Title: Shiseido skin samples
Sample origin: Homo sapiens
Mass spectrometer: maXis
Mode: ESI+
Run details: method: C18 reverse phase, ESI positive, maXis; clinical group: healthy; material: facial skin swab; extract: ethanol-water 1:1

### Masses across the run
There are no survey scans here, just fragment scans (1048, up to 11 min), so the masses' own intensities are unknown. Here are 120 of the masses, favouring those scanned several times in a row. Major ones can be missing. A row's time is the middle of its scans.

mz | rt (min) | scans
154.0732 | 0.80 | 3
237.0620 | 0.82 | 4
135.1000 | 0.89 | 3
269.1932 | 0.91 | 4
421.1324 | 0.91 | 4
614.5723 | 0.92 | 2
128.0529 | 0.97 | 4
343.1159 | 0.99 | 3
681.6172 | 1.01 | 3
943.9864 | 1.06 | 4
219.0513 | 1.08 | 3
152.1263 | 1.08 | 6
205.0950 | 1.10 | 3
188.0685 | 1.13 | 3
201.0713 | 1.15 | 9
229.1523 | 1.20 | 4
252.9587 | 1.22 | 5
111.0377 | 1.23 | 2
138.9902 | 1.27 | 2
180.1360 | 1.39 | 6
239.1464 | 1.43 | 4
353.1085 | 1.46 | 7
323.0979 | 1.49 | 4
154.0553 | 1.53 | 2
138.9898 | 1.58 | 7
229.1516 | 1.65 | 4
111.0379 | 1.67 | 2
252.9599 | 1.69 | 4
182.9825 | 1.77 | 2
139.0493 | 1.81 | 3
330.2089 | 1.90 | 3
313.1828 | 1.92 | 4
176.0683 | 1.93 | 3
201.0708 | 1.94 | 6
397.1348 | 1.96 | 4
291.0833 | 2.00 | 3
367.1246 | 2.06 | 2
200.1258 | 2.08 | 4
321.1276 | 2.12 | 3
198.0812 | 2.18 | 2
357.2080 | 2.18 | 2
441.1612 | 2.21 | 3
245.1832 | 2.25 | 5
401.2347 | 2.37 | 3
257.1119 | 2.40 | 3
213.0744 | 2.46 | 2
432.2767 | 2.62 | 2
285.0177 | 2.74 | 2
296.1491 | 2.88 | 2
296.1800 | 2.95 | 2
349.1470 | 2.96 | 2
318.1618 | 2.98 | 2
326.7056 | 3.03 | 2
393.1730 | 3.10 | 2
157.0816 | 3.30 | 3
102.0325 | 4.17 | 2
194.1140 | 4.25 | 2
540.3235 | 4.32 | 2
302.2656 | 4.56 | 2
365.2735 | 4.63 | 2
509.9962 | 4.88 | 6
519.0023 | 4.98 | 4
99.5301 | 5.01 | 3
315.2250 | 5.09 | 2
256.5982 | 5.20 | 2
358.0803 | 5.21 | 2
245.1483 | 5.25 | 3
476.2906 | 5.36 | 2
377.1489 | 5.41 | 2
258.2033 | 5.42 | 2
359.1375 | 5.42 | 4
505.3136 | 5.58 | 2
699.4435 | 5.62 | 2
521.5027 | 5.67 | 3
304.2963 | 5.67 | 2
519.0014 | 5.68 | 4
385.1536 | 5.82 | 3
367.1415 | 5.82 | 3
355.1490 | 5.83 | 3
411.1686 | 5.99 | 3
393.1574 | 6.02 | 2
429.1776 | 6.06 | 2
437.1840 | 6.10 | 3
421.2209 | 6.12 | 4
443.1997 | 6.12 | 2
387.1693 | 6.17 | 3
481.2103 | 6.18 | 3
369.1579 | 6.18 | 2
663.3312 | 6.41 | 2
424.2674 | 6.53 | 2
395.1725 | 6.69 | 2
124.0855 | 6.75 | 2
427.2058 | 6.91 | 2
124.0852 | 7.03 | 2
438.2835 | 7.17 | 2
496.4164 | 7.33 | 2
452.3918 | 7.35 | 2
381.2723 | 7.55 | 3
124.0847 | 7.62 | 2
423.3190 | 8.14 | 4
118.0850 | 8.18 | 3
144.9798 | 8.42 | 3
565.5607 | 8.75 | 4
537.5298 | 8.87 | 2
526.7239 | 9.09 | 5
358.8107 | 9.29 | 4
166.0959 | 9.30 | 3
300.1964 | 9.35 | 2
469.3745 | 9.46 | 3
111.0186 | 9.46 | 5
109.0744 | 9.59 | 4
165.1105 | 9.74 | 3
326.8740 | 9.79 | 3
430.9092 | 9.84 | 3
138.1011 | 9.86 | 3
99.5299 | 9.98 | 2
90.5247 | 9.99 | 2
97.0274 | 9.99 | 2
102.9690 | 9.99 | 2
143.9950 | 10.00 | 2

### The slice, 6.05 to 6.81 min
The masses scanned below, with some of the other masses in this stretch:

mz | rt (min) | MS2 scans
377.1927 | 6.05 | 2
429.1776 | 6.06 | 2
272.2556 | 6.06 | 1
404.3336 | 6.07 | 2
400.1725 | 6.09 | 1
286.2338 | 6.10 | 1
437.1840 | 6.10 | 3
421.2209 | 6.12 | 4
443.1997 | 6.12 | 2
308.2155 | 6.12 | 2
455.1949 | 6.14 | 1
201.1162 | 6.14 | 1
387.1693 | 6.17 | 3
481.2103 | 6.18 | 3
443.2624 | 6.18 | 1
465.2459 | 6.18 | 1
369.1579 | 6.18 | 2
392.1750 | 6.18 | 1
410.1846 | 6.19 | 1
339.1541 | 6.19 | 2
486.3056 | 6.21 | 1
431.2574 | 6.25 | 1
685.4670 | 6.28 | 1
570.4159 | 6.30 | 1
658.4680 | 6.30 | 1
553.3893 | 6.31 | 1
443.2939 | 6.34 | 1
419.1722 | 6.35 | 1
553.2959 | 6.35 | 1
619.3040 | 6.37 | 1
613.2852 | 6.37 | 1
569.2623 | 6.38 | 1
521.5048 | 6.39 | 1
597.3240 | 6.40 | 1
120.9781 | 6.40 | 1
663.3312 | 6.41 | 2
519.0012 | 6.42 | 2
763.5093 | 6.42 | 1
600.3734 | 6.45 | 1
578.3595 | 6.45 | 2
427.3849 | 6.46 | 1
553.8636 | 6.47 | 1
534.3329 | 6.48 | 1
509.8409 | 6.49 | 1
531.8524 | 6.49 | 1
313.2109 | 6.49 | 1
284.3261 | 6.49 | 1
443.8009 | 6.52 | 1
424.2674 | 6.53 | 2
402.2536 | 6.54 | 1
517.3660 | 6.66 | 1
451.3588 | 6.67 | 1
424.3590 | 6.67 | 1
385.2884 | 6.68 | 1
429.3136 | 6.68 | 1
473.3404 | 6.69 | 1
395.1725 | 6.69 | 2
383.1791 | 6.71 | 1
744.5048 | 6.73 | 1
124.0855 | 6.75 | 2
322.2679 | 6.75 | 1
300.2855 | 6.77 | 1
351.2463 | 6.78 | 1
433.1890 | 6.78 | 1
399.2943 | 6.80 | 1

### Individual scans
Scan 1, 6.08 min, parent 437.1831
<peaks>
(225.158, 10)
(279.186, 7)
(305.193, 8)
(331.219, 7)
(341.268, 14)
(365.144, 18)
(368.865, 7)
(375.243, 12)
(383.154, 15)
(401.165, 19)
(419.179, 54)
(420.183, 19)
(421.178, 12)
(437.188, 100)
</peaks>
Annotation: Losses from the precursor: 2 H2O to 401.165, 3 H2O to 383.154. No formula scored well. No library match.

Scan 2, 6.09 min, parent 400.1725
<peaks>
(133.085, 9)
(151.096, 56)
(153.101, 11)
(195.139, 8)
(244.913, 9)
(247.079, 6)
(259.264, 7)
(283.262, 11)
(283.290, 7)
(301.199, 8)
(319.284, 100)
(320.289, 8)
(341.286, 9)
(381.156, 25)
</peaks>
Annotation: No formula scored well. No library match.

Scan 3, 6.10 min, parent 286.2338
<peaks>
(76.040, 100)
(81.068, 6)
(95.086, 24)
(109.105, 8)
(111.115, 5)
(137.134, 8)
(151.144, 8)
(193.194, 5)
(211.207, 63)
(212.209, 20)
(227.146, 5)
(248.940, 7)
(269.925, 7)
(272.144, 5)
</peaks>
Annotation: Tentatively Gly-C14:0, CCCCCCCCCCCCCC(=O)NCC(=O)O or a related isomer (C16H31NO3, [M+H]+). (p = 0.52).
Chance of each structure for C16H31NO3 [M+H]+: 23% Gly-C14:0, CCCCCCCCCCCCCC(=O)NCC(=O)O; 77% something else
Peak assignments: 211.207 = C14H27O+ loss of C2H5NO2; 193.194 = C14H25+ loss of C2H7NO3; 137.134 = C10H17+ loss of C6H15NO3; 111.115 = C8H15+ loss of C8H17NO3; 95.086 = C7H11+ loss of C9H21NO3; 81.068 = C6H9+; 76.040 = C2H6NO2+

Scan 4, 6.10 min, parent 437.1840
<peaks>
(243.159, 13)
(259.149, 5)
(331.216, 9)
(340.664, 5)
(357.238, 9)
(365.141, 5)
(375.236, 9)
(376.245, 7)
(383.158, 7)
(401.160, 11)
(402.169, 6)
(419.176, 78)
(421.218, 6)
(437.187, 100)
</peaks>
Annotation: Losses from the precursor: H2O to 419.176, 2 H2O to 401.160. Formula candidates: C20H29N4O5S+, score 0.09. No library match.

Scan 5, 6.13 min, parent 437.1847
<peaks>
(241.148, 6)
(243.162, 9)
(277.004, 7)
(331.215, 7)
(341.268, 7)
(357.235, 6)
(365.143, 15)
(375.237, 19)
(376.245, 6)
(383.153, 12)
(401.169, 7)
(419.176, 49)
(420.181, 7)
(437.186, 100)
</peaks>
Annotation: Losses from the precursor: H2O to 419.176, 3 H2O to 383.153. Formula candidates: C19H35O7P2+, score 0.37. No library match.

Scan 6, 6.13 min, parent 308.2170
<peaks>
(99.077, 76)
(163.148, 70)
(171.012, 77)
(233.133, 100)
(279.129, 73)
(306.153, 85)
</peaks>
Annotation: Comes out with scan 3, and together they fit one molecule, C16H31NO3, as [M+H]+ there and [M+Na]+ here. So this ion is probably C16H31NNaO3+.

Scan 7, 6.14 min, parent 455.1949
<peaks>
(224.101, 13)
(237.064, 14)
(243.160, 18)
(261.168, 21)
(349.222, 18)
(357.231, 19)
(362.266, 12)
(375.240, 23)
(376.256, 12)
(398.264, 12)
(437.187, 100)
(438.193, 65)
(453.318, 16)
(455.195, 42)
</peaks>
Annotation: Losses from the precursor: H2O to 437.187, SO3 to 375.240. No formula scored well. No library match.

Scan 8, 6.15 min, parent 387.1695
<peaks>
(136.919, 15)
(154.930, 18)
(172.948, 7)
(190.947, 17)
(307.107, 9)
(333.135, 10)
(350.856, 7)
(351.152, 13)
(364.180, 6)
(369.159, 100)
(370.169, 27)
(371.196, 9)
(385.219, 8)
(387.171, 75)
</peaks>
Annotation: Losses from the precursor: H2O to 369.159. Formula candidates: C24H23N2O3+, score 0.63. The first would be C24H22N2O3 as [M+H]+. If C24H23N2O3+: assigned ions: 369.159 C24H21N2O2+, 351.152 C24H19N2O+, 307.107 C18H15N2O3+. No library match.

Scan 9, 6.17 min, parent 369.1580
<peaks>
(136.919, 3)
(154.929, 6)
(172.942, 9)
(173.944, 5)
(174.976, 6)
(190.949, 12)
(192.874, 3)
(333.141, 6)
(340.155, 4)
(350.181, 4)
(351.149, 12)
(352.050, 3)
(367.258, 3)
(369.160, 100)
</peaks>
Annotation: Losses from the precursor: H2O to 351.149. No formula scored well. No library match.

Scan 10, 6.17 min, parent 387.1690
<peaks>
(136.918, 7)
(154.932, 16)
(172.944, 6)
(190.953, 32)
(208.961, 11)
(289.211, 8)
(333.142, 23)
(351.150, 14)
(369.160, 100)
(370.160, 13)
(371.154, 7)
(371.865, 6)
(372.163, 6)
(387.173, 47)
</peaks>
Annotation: Losses from the precursor: H2O to 369.160, 2 H2O to 351.150. No formula scored well. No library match.

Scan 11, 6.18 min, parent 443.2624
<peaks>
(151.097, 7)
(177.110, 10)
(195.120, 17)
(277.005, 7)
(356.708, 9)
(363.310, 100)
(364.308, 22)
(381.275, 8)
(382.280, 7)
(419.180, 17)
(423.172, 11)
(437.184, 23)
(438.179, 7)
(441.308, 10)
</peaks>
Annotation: Likely formula C20H42O8S ([M+H]+, ion C20H43O8S+). This scan alone may not settle the call. (p = 0.70).
Chance of each structure for C20H42O8S [M+H]+: 46% CCCCCCCCCCCCOCCOCCOCCOCCOS(=O)(=O)O; 54% something else
Peak assignments: 363.310 = C20H43O5+ loss of SO3; 195.120 = C12H19S+; 177.110 = C8H17O4+; 151.097 = C6H15O4+

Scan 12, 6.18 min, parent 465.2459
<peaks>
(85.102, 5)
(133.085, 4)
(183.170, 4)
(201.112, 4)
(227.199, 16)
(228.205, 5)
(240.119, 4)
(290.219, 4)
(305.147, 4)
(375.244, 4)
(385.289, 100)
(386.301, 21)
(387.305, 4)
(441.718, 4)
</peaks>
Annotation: Elutes with scan 11, and together they fit one molecule, C20H42O8S, as [M+H]+ there and [M+Na]+ here. The ion is then C20H42NaO8S+.
Chance of each structure for C20H42O8S [M+Na]+: 23% CCCCCCCCCCCCOCCOCCOCCOCCOS(=O)(=O)O; 77% something else
Peak assignments: 385.289 = C20H42NaO5+ loss of SO3; 227.199 = C14H27O2+; 133.085 = C6H13O3+; 85.102 = C6H13+

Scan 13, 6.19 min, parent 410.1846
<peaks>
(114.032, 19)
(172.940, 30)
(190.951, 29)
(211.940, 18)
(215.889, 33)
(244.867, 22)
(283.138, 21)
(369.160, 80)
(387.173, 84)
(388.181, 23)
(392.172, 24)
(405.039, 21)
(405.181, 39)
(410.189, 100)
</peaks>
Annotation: Losses from the precursor: H2O to 392.172. No formula scored well. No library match.

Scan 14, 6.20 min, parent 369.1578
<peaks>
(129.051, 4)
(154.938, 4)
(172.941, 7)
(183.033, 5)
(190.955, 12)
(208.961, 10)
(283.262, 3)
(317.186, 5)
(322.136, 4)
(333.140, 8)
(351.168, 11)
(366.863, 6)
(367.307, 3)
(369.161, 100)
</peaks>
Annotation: Losses from the precursor: 2 H2O to 333.140. No formula scored well. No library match.

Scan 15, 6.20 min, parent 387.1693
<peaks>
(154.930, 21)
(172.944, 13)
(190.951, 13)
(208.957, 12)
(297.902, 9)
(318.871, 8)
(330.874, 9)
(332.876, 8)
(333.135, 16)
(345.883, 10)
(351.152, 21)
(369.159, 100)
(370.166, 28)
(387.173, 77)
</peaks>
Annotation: Losses from the precursor: H2O to 369.159, 3 H2O to 333.135. Formula candidates: C15H33O7P2+, score 0.29. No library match.

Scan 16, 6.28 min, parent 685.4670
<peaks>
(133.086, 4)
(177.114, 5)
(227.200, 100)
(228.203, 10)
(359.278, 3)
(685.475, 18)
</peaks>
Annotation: [M+H]+ of C34H68O13; probably CCCCCCCCCCCC(=O)OCCOCCOCCOCCOCCOCCOCCOCCOCCOCCOCCO or a near isomer. (p = 0.73). Class: Fatty Acyls.
Peak assignments: 685.475 = C34H69O13+ precursor; 227.200 = C14H27O2+; 177.114 = C8H17O4+; 133.086 = C6H13O3+

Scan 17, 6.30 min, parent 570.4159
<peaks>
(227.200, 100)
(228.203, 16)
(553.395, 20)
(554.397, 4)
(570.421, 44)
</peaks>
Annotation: Tentatively CCCCCCCCCCCC(=O)OCCOCCOCCOCCOCCOCCOCCOCCO or a related isomer (C28H56O10, [M+NH4]+). This scan alone may not settle the call. (p = 0.53).
Peak assignments: 570.421 = C28H60NO10+ precursor; 553.395 = C28H57O10+ loss of NH3; 227.200 = C14H27O2+

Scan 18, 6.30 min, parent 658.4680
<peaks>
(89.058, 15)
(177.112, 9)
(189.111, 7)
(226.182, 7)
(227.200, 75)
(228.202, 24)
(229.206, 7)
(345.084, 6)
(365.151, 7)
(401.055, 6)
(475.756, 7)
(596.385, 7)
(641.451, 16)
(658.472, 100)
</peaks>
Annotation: Tentatively CCCCCCCCCCCC(=O)OCCOCCOCCOCCOCCOCCOCCOCCOCCOCCO or a related isomer (C32H64O12, [M+NH4]+). This scan alone may not settle the call. (p = 0.56).
Peak assignments: 658.472 = C32H68NO12+ precursor; 641.451 = C32H65O12+ loss of NH3; 227.200 = C14H27O2+; 226.182 = C13H24NO2+; 189.111 = C9H17O4+; 177.112 = C8H17O4+; 89.058 = C4H9O2+

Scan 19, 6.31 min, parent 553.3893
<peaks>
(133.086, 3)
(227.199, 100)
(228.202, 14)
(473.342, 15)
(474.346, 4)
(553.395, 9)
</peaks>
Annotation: Appears at about the same time as scan 17, and together they fit one molecule, C28H56O10, as [M+NH4]+ there and [M+H]+ here. So this ion is probably C28H57O10+.
Peak assignments: 553.395 = C28H57O10+ precursor; 473.342 = C26H49O7+; 227.199 = C14H27O2+

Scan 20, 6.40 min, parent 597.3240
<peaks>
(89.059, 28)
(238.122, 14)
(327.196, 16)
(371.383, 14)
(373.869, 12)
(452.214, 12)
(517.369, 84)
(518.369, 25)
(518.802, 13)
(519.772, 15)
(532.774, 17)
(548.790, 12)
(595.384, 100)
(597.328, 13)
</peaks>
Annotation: Ion formula probably C26H54NaO11S+. This scan alone may not settle the call.

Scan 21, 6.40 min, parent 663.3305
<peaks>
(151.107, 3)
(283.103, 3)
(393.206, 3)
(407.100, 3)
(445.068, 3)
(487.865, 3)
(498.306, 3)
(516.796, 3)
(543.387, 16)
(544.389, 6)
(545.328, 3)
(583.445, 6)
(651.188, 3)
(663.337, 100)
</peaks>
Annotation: No formula scored well. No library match.

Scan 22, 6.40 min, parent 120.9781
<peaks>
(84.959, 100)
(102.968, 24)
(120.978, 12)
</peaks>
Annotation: Likely inorganic or metal-containing ion. This scan alone may not settle the call. (p = 0.78)

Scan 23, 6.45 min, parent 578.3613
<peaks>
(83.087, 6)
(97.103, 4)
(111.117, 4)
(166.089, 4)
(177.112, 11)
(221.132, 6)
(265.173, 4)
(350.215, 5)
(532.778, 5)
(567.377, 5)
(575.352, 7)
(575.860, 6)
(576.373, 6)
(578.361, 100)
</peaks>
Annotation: By mass alone: 111.117 C8H15+, 97.103 C7H13+, 83.087 C6H11+. No formula scored well. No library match.

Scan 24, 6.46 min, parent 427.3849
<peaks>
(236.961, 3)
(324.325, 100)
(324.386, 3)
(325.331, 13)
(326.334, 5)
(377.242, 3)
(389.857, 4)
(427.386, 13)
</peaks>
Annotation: Tentatively carboxymethyl-dimethyl-[3-(octadecanoylamino)propyl]azanium, CCCCCCCCCCCCCCCCCC(=O)NCCC[N+](C)(C)CC(=O)[O-] or a related isomer (C25H50N2O3, [M+H]+). This scan alone may not settle the call. (p = 0.54).
Peak assignments: 427.386 = C25H51N2O3+ precursor; 324.325 = C21H42NO+ loss of C4H9NO2

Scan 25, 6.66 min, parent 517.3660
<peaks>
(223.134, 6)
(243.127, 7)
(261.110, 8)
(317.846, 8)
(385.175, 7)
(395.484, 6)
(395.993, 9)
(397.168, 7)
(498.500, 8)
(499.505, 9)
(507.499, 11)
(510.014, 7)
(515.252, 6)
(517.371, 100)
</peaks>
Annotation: Ion formula probably C26H54NaO8+. This ion alone may not settle the call.

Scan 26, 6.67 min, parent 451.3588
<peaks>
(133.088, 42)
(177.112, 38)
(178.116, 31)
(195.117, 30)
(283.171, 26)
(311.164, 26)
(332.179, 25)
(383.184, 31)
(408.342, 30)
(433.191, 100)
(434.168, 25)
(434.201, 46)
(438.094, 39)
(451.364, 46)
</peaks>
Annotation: Ion formula probably C24H51O7+. This scan alone may not settle the call. Much of the strong signal is not assigned to this ion.

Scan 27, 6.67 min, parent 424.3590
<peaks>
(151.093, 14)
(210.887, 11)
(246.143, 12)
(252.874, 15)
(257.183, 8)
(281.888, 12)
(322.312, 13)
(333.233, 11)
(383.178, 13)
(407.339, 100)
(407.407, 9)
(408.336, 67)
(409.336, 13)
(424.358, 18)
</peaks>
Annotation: Ion formula probably C22H50NO6+. (p = 0.87). Class: Organooxygen compounds. This scan alone may not settle the call.
Peak assignments: 408.336 = C21H46NO6+ loss of CH4; 407.339 = C22H47O6+ loss of NH3; 322.312 = C21H40NO+

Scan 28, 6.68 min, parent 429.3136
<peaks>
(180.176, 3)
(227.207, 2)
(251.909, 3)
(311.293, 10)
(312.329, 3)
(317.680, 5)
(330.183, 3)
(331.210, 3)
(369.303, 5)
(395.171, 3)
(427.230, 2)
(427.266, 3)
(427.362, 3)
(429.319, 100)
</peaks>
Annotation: Ion formula probably C22H46NaO6+. This ion alone may not settle the call.

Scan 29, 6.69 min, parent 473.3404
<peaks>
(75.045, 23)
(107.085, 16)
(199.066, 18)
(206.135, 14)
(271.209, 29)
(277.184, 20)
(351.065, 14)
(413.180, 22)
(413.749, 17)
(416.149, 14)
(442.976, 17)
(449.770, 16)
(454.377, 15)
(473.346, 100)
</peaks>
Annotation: Ion formula probably C24H50NaO7+. This ion alone may not settle the call. Much of the strong signal is not assigned to this ion.

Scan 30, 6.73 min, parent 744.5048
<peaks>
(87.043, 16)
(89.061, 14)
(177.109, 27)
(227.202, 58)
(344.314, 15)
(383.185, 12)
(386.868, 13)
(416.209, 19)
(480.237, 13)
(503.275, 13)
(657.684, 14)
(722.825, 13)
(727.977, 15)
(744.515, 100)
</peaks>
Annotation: By mass alone: 89.061 C4H9O2+, 87.043 C4H7O2+. Commonly read as 89.061 (polyethylene glycol unit), though other structures fit. No formula scored well. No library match.

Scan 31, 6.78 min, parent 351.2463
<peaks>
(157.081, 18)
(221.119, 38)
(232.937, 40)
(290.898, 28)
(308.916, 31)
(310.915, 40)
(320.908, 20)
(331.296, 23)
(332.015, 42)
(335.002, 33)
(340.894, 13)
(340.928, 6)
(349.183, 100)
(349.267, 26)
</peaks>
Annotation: Ion formula C19H36NaO4+; adduct and structure open. This ion alone may not settle the call. Much of the strong signal is not assigned to this ion.

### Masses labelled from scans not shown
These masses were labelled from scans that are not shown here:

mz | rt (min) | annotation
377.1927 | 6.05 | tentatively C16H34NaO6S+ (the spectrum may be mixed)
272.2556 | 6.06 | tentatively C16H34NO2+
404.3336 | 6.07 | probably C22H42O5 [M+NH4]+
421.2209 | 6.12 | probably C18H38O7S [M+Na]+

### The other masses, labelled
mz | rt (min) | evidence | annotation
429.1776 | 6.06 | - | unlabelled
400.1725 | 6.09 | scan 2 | unlabelled
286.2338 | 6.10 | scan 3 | tentatively Gly-C14:0 or an isomer, C16H31NO3 [M+H]+
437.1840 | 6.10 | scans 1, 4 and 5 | unlabelled
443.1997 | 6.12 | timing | probably [M+2Na-H]+ of the molecule that gives 421.2209 (C18H38O7S)
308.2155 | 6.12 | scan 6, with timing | probably [M+Na]+ of the molecule that gives 286.2338 (tentatively Gly-C14:0 or an isomer)
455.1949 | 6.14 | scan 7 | unlabelled
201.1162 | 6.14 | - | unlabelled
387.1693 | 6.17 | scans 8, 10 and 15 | unlabelled
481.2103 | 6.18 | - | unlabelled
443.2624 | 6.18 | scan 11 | probably C20H42O8S [M+H]+
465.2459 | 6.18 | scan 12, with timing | probably [M+Na]+ of the molecule that gives 443.2624 (C20H42O8S)
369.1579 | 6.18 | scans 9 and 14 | unlabelled
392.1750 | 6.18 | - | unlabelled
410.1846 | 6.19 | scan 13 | unlabelled
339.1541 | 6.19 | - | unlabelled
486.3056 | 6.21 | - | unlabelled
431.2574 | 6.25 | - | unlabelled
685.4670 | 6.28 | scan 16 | likely CCCCCCCCCCCC(=O)OCCOCCOCCOCCOCCOCCOCCOCCOCCOCCOCCO or an isomer, C34H68O13 [M+H]+, usually a lab contaminant
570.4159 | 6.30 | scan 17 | tentatively CCCCCCCCCCCC(=O)OCCOCCOCCOCCOCCOCCOCCOCCO or an isomer, C28H56O10 [M+NH4]+, usually a lab contaminant
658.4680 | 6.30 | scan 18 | tentatively CCCCCCCCCCCC(=O)OCCOCCOCCOCCOCCOCCOCCOCCOCCOCCO or an isomer, C32H64O12 [M+NH4]+, usually a lab contaminant
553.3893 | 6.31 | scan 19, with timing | probably [M+H]+ of the molecule that gives 570.4159 (tentatively CCCCCCCCCCCC(=O)OCCOCCOCCOCCOCCOCCOCCOCCO or an isomer), usually a lab contaminant
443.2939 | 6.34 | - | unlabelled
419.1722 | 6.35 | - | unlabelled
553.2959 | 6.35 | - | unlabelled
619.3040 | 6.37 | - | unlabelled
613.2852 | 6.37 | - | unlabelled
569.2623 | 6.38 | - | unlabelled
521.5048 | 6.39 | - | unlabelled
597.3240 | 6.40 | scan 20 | tentatively C26H54NaO11S+
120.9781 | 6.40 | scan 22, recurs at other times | probably an inorganic or metal-containing ion (perhaps background, or a peak's tail)
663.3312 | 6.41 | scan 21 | unlabelled
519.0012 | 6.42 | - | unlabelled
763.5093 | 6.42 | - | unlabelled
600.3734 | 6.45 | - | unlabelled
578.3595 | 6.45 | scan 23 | unlabelled
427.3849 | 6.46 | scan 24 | tentatively carboxymethyl-dimethyl-[3-(octadecanoylamino)propyl]azanium or an isomer, C25H50N2O3 [M+H]+, usually a lab contaminant
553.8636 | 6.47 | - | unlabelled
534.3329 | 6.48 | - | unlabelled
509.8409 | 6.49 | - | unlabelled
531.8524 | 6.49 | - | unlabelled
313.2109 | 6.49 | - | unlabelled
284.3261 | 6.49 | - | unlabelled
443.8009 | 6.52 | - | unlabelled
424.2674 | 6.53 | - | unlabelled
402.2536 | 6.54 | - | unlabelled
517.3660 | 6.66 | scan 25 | tentatively C26H54NaO8+
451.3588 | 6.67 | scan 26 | tentatively C24H51O7+ (the spectrum may be mixed)
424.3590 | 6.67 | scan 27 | tentatively C22H50NO6+
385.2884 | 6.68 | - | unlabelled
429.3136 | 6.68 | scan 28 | tentatively C22H46NaO6+
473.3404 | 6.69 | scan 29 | tentatively C24H50NaO7+ (the spectrum may be mixed)
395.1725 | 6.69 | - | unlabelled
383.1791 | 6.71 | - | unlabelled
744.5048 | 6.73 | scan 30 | unlabelled
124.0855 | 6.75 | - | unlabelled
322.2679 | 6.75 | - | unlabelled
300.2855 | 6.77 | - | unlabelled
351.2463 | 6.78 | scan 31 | probably C19H36NaO4+ (the spectrum may be mixed)
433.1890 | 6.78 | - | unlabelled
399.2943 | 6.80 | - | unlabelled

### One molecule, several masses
- At 6.10 min, 2 masses probably come from one molecule, tentatively Gly-C14:0 or an isomer (C16H31NO3): 286.2338 [M+H]+ and 308.2155 [M+Na]+.
- At 6.12 min, 2 masses probably come from one molecule, C18H38O7S: 421.2209 [M+Na]+ and 443.1997 [M+2Na-H]+.
- At 6.18 min, 2 masses probably come from one molecule, C20H42O8S: 443.2624 [M+H]+ and 465.2459 [M+Na]+.
- At 6.30 min, 2 masses probably come from one molecule, tentatively CCCCCCCCCCCC(=O)OCCOCCOCCOCCOCCOCCOCCOCCO or an isomer (C28H56O10), usually a lab contaminant: 570.4159 [M+NH4]+ and 553.3893 [M+H]+.